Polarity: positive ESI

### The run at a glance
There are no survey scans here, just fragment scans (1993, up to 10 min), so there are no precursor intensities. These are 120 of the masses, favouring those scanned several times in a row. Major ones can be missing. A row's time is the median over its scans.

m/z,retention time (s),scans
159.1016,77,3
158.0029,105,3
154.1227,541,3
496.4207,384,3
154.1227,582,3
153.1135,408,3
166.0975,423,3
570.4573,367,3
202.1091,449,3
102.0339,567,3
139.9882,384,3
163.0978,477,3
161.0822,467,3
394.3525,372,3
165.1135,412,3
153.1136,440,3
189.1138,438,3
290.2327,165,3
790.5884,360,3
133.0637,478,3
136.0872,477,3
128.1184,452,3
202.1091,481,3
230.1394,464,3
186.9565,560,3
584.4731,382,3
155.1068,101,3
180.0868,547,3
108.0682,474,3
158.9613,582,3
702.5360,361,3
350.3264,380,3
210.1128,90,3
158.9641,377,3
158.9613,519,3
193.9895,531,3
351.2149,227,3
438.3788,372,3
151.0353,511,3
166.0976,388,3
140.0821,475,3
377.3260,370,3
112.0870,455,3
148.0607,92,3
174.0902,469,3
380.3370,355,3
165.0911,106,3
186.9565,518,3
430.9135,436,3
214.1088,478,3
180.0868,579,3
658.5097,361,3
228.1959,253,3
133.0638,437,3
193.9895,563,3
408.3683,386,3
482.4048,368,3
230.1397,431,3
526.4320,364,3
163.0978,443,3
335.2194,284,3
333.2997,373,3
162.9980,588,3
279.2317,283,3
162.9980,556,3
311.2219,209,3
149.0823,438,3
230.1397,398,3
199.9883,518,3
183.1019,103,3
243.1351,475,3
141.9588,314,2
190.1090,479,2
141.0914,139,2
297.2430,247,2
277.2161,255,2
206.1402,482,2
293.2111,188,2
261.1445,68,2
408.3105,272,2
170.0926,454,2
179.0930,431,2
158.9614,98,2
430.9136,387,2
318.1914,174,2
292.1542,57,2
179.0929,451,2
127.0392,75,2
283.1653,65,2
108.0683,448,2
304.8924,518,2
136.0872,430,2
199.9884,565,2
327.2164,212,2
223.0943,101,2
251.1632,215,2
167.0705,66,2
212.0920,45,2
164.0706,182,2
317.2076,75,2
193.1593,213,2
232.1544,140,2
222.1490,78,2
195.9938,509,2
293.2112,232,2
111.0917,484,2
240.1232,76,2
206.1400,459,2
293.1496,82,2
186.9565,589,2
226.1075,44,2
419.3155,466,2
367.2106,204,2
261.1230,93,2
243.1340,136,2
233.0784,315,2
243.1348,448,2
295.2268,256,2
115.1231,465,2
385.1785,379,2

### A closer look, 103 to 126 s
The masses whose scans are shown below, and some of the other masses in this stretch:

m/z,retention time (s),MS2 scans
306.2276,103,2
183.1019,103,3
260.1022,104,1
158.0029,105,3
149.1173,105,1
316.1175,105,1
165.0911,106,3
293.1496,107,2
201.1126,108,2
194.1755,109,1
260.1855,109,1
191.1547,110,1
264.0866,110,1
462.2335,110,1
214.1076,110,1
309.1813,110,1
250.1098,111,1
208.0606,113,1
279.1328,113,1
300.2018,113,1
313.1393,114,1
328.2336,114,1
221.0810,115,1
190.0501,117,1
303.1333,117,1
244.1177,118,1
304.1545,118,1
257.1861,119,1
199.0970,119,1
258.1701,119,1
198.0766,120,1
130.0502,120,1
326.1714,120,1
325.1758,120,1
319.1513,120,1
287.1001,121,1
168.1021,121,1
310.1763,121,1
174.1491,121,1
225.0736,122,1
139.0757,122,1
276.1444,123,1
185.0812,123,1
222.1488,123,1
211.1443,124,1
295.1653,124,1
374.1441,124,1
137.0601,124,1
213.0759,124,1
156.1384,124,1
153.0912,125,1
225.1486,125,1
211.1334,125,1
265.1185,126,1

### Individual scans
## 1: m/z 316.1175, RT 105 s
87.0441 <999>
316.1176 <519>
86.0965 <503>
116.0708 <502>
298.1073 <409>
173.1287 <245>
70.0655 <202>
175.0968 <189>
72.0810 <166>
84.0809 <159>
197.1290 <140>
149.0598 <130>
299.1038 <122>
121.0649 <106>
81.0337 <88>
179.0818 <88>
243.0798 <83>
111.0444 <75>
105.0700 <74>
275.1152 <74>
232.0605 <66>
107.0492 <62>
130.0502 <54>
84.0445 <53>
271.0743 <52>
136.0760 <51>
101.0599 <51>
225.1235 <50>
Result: Ion formula probably C17H18NO5+.
Fragment ions: 70.0655 = C4H8N+ | 72.0810 = C4H10N+ | 81.0337 = C5H5O+ | 84.0445 = C4H6NO+ | 84.0809 = C5H10N+ | 86.0965 = C5H12N+ | 87.0441 = C4H7O2+ | 101.0599 = C5H9O2+ | 105.0700 = C8H9+ | 107.0492 = C7H7O+ | 111.0444 = C6H7O2+ | 116.0708 = C5H10NO2+ | 121.0649 = C8H9O+ | 130.0502 = C5H8NO3+ | 136.0760 = C8H10NO+ | 149.0598 = C9H9O2+ | 232.0605 = C12H10NO4+ (loss of C5H8O) | 298.1073 = C17H16NO4+ (loss of H2O) | 316.1176 = C17H18NO5+ (precursor)

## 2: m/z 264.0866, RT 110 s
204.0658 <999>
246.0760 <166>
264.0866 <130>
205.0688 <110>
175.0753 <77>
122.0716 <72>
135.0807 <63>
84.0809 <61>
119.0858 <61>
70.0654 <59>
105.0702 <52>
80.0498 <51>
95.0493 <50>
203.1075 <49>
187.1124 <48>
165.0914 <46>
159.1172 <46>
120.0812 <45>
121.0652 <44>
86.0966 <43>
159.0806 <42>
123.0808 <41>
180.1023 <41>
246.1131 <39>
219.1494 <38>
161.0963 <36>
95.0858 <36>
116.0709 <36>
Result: Ion C13H14NO5+, likely [M+H]+ of C13H13NO5; structure open.
Fragment ions: 70.0654 = C4H8N+ | 80.0498 = C5H6N+ | 84.0809 = C5H10N+ | 95.0493 = C6H7O+ | 105.0702 = C8H9+ | 119.0858 = C9H11+ | 120.0812 = C8H10N+ | 121.0652 = C8H9O+ | 123.0808 = C8H11O+ | 135.0807 = C9H11O+ | 159.0806 = C11H11O+ | 165.0914 = C10H13O2+ (loss of C3HNO3) | 175.0753 = C11H11O2+ (loss of C2H3NO3) | 180.1023 = C10H14NO2+ (loss of C3O3) | 204.0658 = C11H10NO3+ (loss of C2H4O2) | 246.0760 = C13H12NO4+ (loss of H2O) | 264.0866 = C13H14NO5+ (precursor)

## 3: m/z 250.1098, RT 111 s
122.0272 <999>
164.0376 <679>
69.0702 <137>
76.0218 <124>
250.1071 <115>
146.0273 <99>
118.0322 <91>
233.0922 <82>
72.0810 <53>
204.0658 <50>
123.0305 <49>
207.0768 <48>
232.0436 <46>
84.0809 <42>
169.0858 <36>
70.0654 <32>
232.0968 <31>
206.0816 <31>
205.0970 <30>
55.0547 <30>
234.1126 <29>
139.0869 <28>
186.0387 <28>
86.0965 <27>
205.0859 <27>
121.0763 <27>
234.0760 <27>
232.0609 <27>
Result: Ion C10H20NO4S+, likely [M+H]+ of C10H19NO4S; structure open. Likely class: Carboxylic acids and derivatives.
Structure candidates for C10H19NO4S [M+H]+, most likely first: N-acetylfelinine*, CC(=O)NC(CSC(C)(C)CCO)C(=O)O: 0.17 | CC(=O)NC(CSCCC(C)(C)O)C(=O)O: 0.04 | not listed: 0.79
Fragment ions: 69.0702 = C5H9+ | 72.0810 = C4H10N+ | 76.0218 = C2H6NS+ | 84.0809 = C5H10N+ | 118.0322 = C4H8NOS+ | 122.0272 = C3H8NO2S+ | 146.0273 = C5H8NO2S+ | 164.0376 = C5H10NO3S+ (loss of C5H10O)

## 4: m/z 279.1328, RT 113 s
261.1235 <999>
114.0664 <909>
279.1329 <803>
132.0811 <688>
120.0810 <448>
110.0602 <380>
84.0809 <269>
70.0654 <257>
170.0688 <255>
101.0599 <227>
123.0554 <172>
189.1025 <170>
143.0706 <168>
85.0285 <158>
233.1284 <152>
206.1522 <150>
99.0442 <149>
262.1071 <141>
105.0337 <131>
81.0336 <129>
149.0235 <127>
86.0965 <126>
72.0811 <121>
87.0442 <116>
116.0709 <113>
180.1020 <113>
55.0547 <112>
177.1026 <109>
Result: Precursor loses NH3 to 262.1071, H2O to 261.1235, CH2O2 to 233.1284. By mass alone: 143.0706 C7H11O3+, 132.0811 C9H10N+, 123.0554 C6H7N2O+, 120.0810 C8H10N+, 116.0709 C5H10NO2+, 114.0664 C4H8N3O+, 110.0602 C6H8NO+, 101.0599 C5H9O2+, 99.0442 C5H7O2+, 87.0442 C4H7O2+, 86.0965 C5H12N+, 85.0285 C4H5O2+, 84.0809 C5H10N+, 81.0336 C5H5O+, 72.0811 C4H10N+, 70.0654 C4H8N+, 55.0547 C4H7+. Commonly read as 120.0810 (phenylalanine immonium), 84.0809 (lysine or pipecolate immonium), 70.0654 (proline immonium), though other structures fit. No confident formula. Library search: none.

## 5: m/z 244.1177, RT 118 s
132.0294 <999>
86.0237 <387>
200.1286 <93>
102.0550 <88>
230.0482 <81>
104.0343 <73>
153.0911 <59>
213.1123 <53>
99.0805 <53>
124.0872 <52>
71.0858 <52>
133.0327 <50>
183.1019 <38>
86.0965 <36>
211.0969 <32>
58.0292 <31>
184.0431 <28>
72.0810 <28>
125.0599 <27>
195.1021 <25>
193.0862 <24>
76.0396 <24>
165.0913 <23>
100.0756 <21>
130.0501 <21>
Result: Ion formula probably C11H18NO5+.
Fragment ions: 71.0858 = C5H11+ | 86.0237 = C3H4NO2+ | 99.0805 = C6H11O+ | 102.0550 = C4H8NO2+ | 104.0343 = C3H6NO3+ | 132.0294 = C4H6NO4+ | 153.0911 = C9H13O2+ (loss of C2H5NO3) | 200.1286 = C10H18NO3+ (loss of CO2)

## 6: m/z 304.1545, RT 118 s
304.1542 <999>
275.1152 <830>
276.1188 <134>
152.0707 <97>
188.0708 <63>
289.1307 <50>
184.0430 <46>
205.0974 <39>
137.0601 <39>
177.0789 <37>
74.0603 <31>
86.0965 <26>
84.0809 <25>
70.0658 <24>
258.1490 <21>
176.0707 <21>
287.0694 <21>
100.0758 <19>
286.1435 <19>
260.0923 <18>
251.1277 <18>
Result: Ion formula probably C17H22NO4+. The call may need more than this one scan.
Structure candidates for C17H21NO4 [M+H]+, most likely first: Cocaine, COC(=O)C1C(OC(=O)c2ccccc2)CC2CCC1N2C: 0.43 | not listed: 0.57
Fragment ions: 137.0601 = C8H9O2+ | 152.0707 = C8H10NO2+ | 188.0708 = C11H10NO2+ | 275.1152 = C15H17NO4+• | 304.1542 = C17H22NO4+ (precursor)

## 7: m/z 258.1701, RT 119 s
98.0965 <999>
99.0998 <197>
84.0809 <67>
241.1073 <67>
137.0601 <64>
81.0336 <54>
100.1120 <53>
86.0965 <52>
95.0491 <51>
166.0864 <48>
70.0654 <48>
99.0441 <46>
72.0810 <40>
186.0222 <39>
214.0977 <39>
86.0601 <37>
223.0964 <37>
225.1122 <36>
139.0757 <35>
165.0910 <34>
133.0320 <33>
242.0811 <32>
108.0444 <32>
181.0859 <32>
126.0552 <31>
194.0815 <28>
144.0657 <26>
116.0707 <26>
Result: Ion formula probably C13H24NO4+.
Fragment ions: 70.0654 = C4H8N+ | 81.0336 = C5H5O+ | 84.0809 = C5H10N+ | 86.0965 = C5H12N+ | 95.0491 = C6H7O+ | 98.0965 = C6H12N+ | 99.0441 = C5H7O2+ | 100.1120 = C6H14N+ | 137.0601 = C8H9O2+

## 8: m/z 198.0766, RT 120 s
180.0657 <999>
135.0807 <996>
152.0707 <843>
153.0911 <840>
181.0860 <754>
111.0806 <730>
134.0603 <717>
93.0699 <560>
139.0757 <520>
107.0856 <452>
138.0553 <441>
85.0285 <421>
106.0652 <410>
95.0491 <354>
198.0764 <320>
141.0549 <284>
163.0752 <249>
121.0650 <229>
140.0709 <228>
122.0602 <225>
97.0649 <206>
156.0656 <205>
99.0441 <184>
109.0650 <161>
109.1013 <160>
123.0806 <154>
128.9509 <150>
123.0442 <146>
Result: Ion formula probably C9H12NO4+.
Fragment ions: 85.0285 = C4H5O2+ | 93.0699 = C7H9+ | 95.0491 = C6H7O+ | 97.0649 = C6H9O+ | 99.0441 = C5H7O2+ (loss of C4H5NO2) | 106.0652 = C7H8N+ (loss of C2H4O4) | 107.0856 = C8H11+ (loss of CHNO4) | 109.0650 = C7H9O+ (loss of C2H3NO3) | 111.0806 = C7H11O+ (loss of C2HNO3) | 121.0650 = C8H9O+ (loss of CH3NO3) | 122.0602 = C7H8NO+ (loss of C2H4O3) | 123.0442 = C7H7O2+ (loss of C2H5NO2) | 123.0806 = C8H11O+ (loss of CHNO3) | 134.0603 = C8H8NO+ (loss of CH2O2 + H2O) | 138.0553 = C7H8NO2+ (loss of C2H4O2) | 139.0757 = C8H11O2+ (loss of CHNO2) | 140.0709 = C7H10NO2+ (loss of C2H2O2) | 141.0549 = C7H9O3+ (loss of C2H3NO) | 152.0707 = C8H10NO2+ (loss of CH2O2) | 156.0656 = C7H10NO3+ (loss of C2H2O) | 180.0657 = C9H10NO3+ (loss of H2O) | 198.0764 = C9H12NO4+ (precursor)

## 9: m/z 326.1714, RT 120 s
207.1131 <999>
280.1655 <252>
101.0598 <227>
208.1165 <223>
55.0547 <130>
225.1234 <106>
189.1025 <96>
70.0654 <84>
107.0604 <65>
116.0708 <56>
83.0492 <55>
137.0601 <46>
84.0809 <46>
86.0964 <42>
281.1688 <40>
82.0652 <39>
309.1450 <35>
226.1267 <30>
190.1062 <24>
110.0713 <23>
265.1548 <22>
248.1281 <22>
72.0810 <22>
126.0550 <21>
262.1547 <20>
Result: Composition C15H24N3O5+; not identified further. A better scan would help confirm this.
Fragment ions: 55.0547 = C4H7+ | 70.0654 = C4H8N+ | 83.0492 = C5H7O+ | 84.0809 = C5H10N+ | 86.0964 = C5H12N+ | 101.0598 = C5H9O2+ | 107.0604 = C6H7N2+ | 116.0708 = C5H10NO2+ | 137.0601 = C8H9O2+ | 189.1025 = C11H13N2O+ | 207.1131 = C11H15N2O2+ | 225.1234 = C11H17N2O3+ | 280.1655 = C14H22N3O3+ (loss of CH2O2)

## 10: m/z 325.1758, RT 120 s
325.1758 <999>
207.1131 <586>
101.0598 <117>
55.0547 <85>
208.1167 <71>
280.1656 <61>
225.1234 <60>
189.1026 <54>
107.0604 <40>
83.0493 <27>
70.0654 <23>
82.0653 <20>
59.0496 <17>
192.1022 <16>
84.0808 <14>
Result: Ion formula probably C16H25N2O5+. A better scan would help confirm this.
Fragment ions: 55.0547 = C4H7+ | 83.0493 = C5H7O+ | 101.0598 = C5H9O2+ | 107.0604 = C6H7N2+ | 189.1026 = C11H13N2O+ | 207.1131 = C11H15N2O2+ | 225.1234 = C11H17N2O3+ | 325.1758 = C16H25N2O5+ (precursor)

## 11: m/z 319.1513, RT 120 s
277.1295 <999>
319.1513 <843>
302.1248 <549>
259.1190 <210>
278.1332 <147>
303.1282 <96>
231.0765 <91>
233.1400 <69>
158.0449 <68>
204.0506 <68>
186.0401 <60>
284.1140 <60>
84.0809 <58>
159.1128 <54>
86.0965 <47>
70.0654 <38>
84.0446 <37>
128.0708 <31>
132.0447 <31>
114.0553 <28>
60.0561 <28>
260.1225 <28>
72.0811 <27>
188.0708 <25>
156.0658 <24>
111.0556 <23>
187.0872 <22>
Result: Ion formula probably C14H19N6O3+. A better scan would help confirm this.
Fragment ions: 84.0809 = C5H10N+ | 86.0965 = C5H12N+ | 159.1128 = C7H15N2O2+ | 231.0765 = C12H11N2O3+ (loss of C2H8N4) | 233.1400 = C12H17N4O+ (loss of C2H2N2O2) | 259.1190 = C13H15N4O2+ (loss of CH4N2O) | 277.1295 = C13H17N4O3+ (loss of CH2N2) | 284.1140 = C14H14N5O2+ (loss of H2O + NH3) | 302.1248 = C14H16N5O3+ (loss of NH3) | 319.1513 = C14H19N6O3+ (precursor)

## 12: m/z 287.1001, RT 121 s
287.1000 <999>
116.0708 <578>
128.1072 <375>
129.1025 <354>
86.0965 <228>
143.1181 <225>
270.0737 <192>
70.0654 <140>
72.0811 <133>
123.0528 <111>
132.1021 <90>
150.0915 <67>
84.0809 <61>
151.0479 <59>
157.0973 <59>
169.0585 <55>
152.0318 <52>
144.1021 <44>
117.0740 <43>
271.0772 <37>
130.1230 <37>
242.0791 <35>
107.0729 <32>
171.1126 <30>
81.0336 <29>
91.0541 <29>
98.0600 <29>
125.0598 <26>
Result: Tentatively Phenylacetylglutamine, NC(=O)CCC(NC(=O)Cc1ccccc1)C(=O)O (C13H16N2O4, [M+Na]+). Likely class: Carboxylic acids and derivatives.
Structure candidates for C13H16N2O4 [M+Na]+, most likely first: Phenylacetylglutamine, NC(=O)CCC(NC(=O)Cc1ccccc1)C(=O)O: 0.64 | not listed: 0.36
Fragment ions: 70.0654 = C4H8N+ | 72.0811 = C4H10N+ | 81.0336 = C5H5O+ | 84.0809 = C5H10N+ | 86.0965 = C5H12N+ | 91.0541 = C7H7+ | 98.0600 = C5H8NO+ | 116.0708 = C5H10NO2+ | 123.0528 = C4H8N2NaO+ | 128.1072 = C7H14NO+ | 129.1025 = C6H13N2O+ | 144.1021 = C7H14NO2+ | 150.0915 = C9H12NO+ | 151.0479 = C5H8N2NaO2+ | 152.0318 = C5H7NNaO3+ | 157.0973 = C7H13N2O2+ | 169.0585 = C5H10N2NaO3+ | 242.0791 = C12H13NNaO3+ (loss of CH3NO) | 270.0737 = C13H13NNaO4+ (loss of NH3) | 287.1000 = C13H16N2NaO4+ (precursor)

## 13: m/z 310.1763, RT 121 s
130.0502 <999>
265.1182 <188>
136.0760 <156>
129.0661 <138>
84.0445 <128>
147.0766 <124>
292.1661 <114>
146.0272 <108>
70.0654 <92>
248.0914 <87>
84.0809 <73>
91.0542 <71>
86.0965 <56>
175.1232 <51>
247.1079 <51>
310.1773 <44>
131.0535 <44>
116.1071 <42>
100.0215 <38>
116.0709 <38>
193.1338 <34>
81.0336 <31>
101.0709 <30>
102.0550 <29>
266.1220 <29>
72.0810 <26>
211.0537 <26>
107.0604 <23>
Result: Ion C15H24N3O4+, likely [M+NH4]+ of C15H20N2O4; structure open. Likely class: Carboxylic acids and derivatives.
Structure candidates for C15H20N2O4 [M+NH4]+, most likely first: Phenyl-butyryl-glutamine, NC(=O)CCC(NC(=O)CCCc1ccccc1)C(=O)O: 0.14 | not listed: 0.86
Fragment ions: 70.0654 = C4H8N+ | 84.0445 = C4H6NO+ | 84.0809 = C5H10N+ | 86.0965 = C5H12N+ | 91.0542 = C7H7+ | 116.1071 = C6H14NO+ | 129.0661 = C5H9N2O2+ | 130.0502 = C5H8NO3+ | 136.0760 = C8H10NO+ | 147.0766 = C5H11N2O3+ | 175.1232 = C11H15N2+ | 247.1079 = C13H15N2O3+ | 265.1182 = C13H17N2O4+ (loss of C2H7N) | 292.1661 = C15H22N3O3+ (loss of H2O) | 310.1773 = C15H24N3O4+ (precursor)

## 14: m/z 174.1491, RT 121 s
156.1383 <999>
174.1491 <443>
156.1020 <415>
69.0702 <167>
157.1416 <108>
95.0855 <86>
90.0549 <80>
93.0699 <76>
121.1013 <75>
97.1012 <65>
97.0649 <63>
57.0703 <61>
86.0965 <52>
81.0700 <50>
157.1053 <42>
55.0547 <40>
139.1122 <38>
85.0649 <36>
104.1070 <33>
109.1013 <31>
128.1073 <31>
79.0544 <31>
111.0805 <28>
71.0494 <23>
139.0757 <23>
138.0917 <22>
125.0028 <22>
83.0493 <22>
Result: Tentatively 9-aminononanoic acid, NCCCCCCCCC(=O)O (C9H19NO2, [M+H]+).
Structure candidates for C9H19NO2 [M+H]+, most likely first: 9-aminononanoic acid, NCCCCCCCCC(=O)O: 0.65 | not listed: 0.35
Fragment ions: 57.0703 = C4H9+ | 69.0702 = C5H9+ | 81.0700 = C6H9+ | 86.0965 = C5H12N+ (loss of C4H8O2) | 90.0549 = C3H8NO2+ (loss of C6H12) | 93.0699 = C7H9+ | 95.0855 = C7H11+ | 97.0649 = C6H9O+ | 97.1012 = C7H13+ (loss of C2H7NO2) | 121.1013 = C9H13+ (loss of 2 H2O + NH3) | 156.1383 = C9H18NO+ (loss of H2O) | 174.1491 = C9H20NO2+ (precursor)

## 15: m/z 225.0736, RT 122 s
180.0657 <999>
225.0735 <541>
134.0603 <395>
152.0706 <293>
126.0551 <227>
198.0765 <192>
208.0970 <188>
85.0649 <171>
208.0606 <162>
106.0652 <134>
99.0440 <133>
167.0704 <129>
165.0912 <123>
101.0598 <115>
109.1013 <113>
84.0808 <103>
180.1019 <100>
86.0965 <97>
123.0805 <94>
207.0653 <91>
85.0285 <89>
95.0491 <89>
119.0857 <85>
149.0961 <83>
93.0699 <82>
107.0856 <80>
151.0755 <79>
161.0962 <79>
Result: By mass alone: 152.0706 C8H10NO2+, 123.0805 C8H11O+, 106.0652 C7H8N+, 101.0598 C5H9O2+, 99.0440 C5H7O2+, 95.0491 C6H7O+, 93.0699 C7H9+, 85.0649 C5H9O+, 85.0285 C4H5O2+. No confident formula. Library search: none.

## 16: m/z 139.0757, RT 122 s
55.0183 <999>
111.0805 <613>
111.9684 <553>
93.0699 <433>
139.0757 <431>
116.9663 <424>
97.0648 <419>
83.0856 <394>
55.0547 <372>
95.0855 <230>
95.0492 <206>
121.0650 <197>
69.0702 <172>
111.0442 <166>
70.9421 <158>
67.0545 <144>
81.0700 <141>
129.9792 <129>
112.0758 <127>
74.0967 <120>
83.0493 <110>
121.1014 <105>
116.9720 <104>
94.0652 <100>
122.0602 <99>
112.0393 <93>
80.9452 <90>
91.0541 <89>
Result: Composition C8H11O2+; not identified further. A better scan would help confirm this.
Fragment ions: 55.0183 = C3H3O+ (loss of C5H8O) | 55.0547 = C4H7+ (loss of C4H4O2) | 67.0545 = C5H7+ (loss of C3H4O2) | 69.0702 = C5H9+ (loss of C3H2O2) | 81.0700 = C6H9+ (loss of C2H2O2) | 83.0493 = C5H7O+ (loss of C3H4O) | 83.0856 = C6H11+ (loss of C2O2) | 91.0541 = C7H7+ (loss of CH4O2) | 93.0699 = C7H9+ (loss of CH2O2) | 95.0492 = C6H7O+ (loss of C2H4O) | 95.0855 = C7H11+ (loss of CO2) | 97.0648 = C6H9O+ (loss of C2H2O) | 111.0442 = C6H7O2+ (loss of C2H4) | 111.0805 = C7H11O+ (loss of CO) | 121.0650 = C8H9O+ (loss of H2O) | 139.0757 = C8H11O2+ (precursor)

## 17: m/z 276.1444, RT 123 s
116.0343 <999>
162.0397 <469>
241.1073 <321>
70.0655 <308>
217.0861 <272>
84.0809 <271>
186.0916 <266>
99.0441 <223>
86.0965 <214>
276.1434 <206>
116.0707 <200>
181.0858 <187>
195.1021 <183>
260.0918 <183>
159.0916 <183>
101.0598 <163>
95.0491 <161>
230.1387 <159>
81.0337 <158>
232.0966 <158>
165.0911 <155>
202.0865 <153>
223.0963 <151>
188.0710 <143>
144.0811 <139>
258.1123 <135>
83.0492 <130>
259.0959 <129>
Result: Ion formula probably C12H22NO6+.
Fragment ions: 70.0655 = C4H8N+ | 81.0337 = C5H5O+ | 83.0492 = C5H7O+ | 84.0809 = C5H10N+ | 86.0965 = C5H12N+ | 95.0491 = C6H7O+ | 99.0441 = C5H7O2+ | 101.0598 = C5H9O2+ | 116.0343 = C4H6NO3+ | 116.0707 = C5H10NO2+ | 144.0811 = C10H10N+ | 162.0397 = C5H8NO5+ | 165.0911 = C10H13O2+ | 181.0858 = C10H13O3+ | 186.0916 = C12H12NO+ | 188.0710 = C11H10NO2+ | 195.1021 = C11H15O3+ | 223.0963 = C12H15O4+ (loss of 2 H2O + NH3) | 230.1387 = C11H20NO4+ (loss of CH2O2) | 241.1073 = C12H17O5+ (loss of H2O + NH3) | 276.1434 = C12H22NO6+ (precursor)

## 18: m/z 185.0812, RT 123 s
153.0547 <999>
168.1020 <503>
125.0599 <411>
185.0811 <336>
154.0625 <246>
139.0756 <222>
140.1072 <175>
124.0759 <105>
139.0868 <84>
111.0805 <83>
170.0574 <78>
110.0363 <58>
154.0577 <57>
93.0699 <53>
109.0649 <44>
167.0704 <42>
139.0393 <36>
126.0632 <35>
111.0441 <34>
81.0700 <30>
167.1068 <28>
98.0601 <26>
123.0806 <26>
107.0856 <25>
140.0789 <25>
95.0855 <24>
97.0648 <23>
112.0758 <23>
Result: Ion C9H13O4+, likely [M+H]+ of C9H12O4; structure open.
Structure candidates for C9H12O4 [M+H]+, most likely first: 3,4,5-Trimethoxyphenol, COc1cc(O)cc(OC)c1OC: 0.11 | 2,4,5-trimethoxyphenol, COc1cc(OC)c(OC)cc1O: 0.04 | not listed: 0.85
Fragment ions: 93.0699 = C7H9+ (loss of C2H4O4) | 109.0649 = C7H9O+ (loss of C2H4O3) | 111.0805 = C7H11O+ (loss of C2H2O3) | 125.0599 = C7H9O2+ (loss of C2H4O2) | 139.0756 = C8H11O2+ (loss of CH2O2) | 153.0547 = C8H9O3+ (loss of CH4O) | 154.0625 = C8H10O3+• | 167.0704 = C9H11O3+ (loss of H2O) | 185.0811 = C9H13O4+ (precursor)

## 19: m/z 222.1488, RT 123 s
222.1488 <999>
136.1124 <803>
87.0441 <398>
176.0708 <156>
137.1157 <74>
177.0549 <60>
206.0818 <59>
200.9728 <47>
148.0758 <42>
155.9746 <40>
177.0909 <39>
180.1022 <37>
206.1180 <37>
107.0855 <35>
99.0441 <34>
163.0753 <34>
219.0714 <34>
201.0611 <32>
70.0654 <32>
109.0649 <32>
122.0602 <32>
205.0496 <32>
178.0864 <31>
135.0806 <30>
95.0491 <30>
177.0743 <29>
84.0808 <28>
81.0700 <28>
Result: Ion formula probably C13H20NO2+.
Fragment ions: 70.0654 = C4H8N+ | 87.0441 = C4H7O2+ | 99.0441 = C5H7O2+ | 107.0855 = C8H11+ | 136.1124 = C9H14N+ (loss of C4H6O2) | 148.0758 = C9H10NO+ (loss of C4H10O) | 163.0753 = C10H11O2+ (loss of C3H9N) | 177.0909 = C11H13O2+ (loss of C2H7N) | 180.1022 = C10H14NO2+ (loss of C3H6) | 206.1180 = C12H16NO2+ (loss of CH4) | 222.1488 = C13H20NO2+ (precursor)

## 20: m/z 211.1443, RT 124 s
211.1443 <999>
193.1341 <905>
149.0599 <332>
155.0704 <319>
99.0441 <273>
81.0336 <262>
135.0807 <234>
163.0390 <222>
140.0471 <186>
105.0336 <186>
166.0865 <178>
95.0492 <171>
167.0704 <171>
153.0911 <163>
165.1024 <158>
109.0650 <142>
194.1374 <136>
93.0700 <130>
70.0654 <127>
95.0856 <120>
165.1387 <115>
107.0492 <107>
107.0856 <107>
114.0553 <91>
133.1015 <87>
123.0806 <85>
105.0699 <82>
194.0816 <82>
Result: Ion C11H19N2O2+, likely [M+H]+ of C11H18N2O2; structure open.
Structure candidates for C11H18N2O2 [M+H]+, most likely first: 8-(1H-imidazol-5-yl)octanoic acid, O=C(O)CCCCCCCc1cnc[nH]1: 0.35 | not listed: 0.65
Fragment ions: 70.0654 = C4H8N+ | 81.0336 = C5H5O+ | 93.0700 = C7H9+ | 95.0492 = C6H7O+ | 95.0856 = C7H11+ | 99.0441 = C5H7O2+ | 105.0336 = C7H5O+ | 105.0699 = C8H9+ | 107.0492 = C7H7O+ | 107.0856 = C8H11+ | 109.0650 = C7H9O+ | 114.0553 = C5H8NO2+ (loss of C6H11N) | 123.0806 = C8H11O+ (loss of C3H8N2O) | 133.1015 = C10H13+ (loss of CH6N2O2) | 135.0807 = C9H11O+ (loss of C2H8N2O) | 153.0911 = C9H13O2+ (loss of C2H6N2) | 165.1024 = C9H13N2O+ (loss of C2H6O) | 165.1387 = C10H17N2+ (loss of CH2O2) | 166.0865 = C9H12NO2+ (loss of C2H7N) | 193.1341 = C11H17N2O+ (loss of H2O) | 211.1443 = C11H19N2O2+ (precursor)

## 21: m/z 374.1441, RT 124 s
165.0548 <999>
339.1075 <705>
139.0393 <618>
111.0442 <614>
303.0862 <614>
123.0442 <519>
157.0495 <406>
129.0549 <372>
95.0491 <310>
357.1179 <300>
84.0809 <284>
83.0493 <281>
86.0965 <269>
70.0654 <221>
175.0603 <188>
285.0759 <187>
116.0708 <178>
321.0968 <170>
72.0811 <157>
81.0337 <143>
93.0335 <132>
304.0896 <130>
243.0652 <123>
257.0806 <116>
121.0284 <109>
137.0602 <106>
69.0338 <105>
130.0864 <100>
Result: Composition C16H24NO9+; not identified further. Likely class: Organooxygen compounds.
Fragment ions: 69.0338 = C4H5O+ | 81.0337 = C5H5O+ | 83.0493 = C5H7O+ | 93.0335 = C6H5O+ | 95.0491 = C6H7O+ | 111.0442 = C6H7O2+ | 121.0284 = C7H5O2+ | 123.0442 = C7H7O2+ | 129.0549 = C6H9O3+ | 137.0602 = C8H9O2+ | 139.0393 = C7H7O3+ | 157.0495 = C7H9O4+ | 165.0548 = C9H9O3+ | 175.0603 = C7H11O5+ | 243.0652 = C14H11O4+ | 257.0806 = C15H13O4+ | 285.0759 = C16H13O5+ | 303.0862 = C16H15O6+ | 321.0968 = C16H17O7+ (loss of 2 H2O + NH3) | 339.1075 = C16H19O8+ (loss of H2O + NH3) | 357.1179 = C16H21O9+ (loss of NH3)

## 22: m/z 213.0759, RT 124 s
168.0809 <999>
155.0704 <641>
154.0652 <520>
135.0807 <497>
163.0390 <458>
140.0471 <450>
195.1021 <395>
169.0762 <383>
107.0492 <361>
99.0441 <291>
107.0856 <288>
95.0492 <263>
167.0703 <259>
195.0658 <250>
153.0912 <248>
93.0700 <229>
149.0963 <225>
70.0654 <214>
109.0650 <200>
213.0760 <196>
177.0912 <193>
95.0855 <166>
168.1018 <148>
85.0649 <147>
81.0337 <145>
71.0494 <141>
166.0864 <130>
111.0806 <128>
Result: Precursor loses H2O to 195.0658, CH2O2 to 167.0703, C5H8O4 to 81.0337. By mass alone: 155.0704 C8H11O3+, 135.0807 C9H11O+, 111.0806 C7H11O+, 109.0650 C7H9O+, 107.0856 C8H11+, 107.0492 C7H7O+, 99.0441 C5H7O2+, 95.0855 C7H11+, 95.0492 C6H7O+, 93.0700 C7H9+, 85.0649 C5H9O+, 81.0337 C5H5O+, 71.0494 C4H7O+, 70.0654 C4H8N+. Commonly read as 70.0654 (proline immonium), though other structures fit. No confident formula. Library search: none.

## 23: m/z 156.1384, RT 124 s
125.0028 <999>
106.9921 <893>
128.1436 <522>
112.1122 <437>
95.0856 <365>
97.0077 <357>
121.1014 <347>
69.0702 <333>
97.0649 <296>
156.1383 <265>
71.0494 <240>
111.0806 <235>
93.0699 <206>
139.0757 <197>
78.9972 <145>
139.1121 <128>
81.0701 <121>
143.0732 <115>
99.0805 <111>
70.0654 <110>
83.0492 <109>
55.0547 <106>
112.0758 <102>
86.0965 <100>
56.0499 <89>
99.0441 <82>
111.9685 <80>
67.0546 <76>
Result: Appears at about the same time as scan 14, and the two masses fit one molecule, C9H19NO2, as [M+H]+ there and [M+H-H2O]+ here. That would make the ion C9H18NO+.
Fragment ions: 55.0547 = C4H7+ | 56.0499 = C3H6N+ | 67.0546 = C5H7+ (loss of C4H11NO) | 69.0702 = C5H9+ (loss of C4H9NO) | 70.0654 = C4H8N+ (loss of C5H10O) | 71.0494 = C4H7O+ (loss of C5H11N) | 81.0701 = C6H9+ (loss of C3H9NO) | 83.0492 = C5H7O+ (loss of C4H11N) | 86.0965 = C5H12N+ (loss of C4H6O) | 93.0699 = C7H9+ | 95.0856 = C7H11+ (loss of C2H7NO) | 97.0649 = C6H9O+ (loss of C3H9N) | 99.0805 = C6H11O+ (loss of C3H7N) | 111.0806 = C7H11O+ (loss of C2H7N) | 112.0758 = C6H10NO+ (loss of C3H8) | 112.1122 = C7H14N+ (loss of C2H4O) | 121.1014 = C9H13+ (loss of H2O + NH3) | 128.1436 = C8H18N+ (loss of CO) | 139.1121 = C9H15O+ (loss of NH3) | 156.1383 = C9H18NO+ (precursor)

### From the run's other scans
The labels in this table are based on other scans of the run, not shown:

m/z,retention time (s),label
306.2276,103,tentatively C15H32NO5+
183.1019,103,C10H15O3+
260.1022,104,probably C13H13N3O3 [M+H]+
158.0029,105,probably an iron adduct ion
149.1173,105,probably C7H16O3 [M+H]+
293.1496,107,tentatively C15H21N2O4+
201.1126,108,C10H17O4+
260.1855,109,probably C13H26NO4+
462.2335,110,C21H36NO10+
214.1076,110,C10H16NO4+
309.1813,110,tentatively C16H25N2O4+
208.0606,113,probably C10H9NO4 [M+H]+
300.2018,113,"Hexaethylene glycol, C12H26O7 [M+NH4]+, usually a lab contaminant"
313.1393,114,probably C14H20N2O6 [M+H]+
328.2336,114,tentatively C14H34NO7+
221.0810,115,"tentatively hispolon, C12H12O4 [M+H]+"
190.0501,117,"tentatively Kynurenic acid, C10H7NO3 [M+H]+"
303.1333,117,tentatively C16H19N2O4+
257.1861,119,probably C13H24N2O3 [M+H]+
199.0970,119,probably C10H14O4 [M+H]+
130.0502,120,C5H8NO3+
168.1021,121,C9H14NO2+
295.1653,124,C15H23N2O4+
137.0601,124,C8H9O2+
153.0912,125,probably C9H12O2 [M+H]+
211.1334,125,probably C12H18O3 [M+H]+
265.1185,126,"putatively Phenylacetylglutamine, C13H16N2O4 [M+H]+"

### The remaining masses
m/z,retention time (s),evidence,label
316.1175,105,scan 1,tentatively C17H18NO5+
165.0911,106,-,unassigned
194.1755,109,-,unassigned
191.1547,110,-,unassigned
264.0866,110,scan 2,probably C13H13NO5 [M+H]+
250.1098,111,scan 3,probably C10H19NO4S [M+H]+
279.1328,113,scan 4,unassigned
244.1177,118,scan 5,tentatively C11H18NO5+
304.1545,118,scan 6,tentatively C17H22NO4+
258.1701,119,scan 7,tentatively C13H24NO4+
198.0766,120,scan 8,tentatively C9H12NO4+
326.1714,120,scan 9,probably C15H24N3O5+
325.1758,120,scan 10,tentatively C16H25N2O5+
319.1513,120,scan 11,tentatively C14H19N6O3+
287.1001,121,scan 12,"tentatively Phenylacetylglutamine, C13H16N2O4 [M+Na]+"
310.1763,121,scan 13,probably C15H20N2O4 [M+NH4]+
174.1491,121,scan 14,"tentatively 9-aminononanoic acid, C9H19NO2 [M+H]+"
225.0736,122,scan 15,unassigned
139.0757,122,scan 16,probably C8H11O2+
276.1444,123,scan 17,tentatively C12H22NO6+
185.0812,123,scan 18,probably C9H12O4 [M+H]+
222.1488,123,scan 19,tentatively C13H20NO2+
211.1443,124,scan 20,probably C11H18N2O2 [M+H]+
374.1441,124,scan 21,C16H24NO9+
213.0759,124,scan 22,unassigned
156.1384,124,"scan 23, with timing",probably [M+H-H2O]+ of the molecule that gives 174.1491 (tentatively 9-aminononanoic acid)
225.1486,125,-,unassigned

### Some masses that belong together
- At 121 s, 2 masses probably come from one molecule, tentatively 9-aminononanoic acid (C9H19NO2): 174.1491 [M+H]+ and 156.1384 [M+H-H2O]+.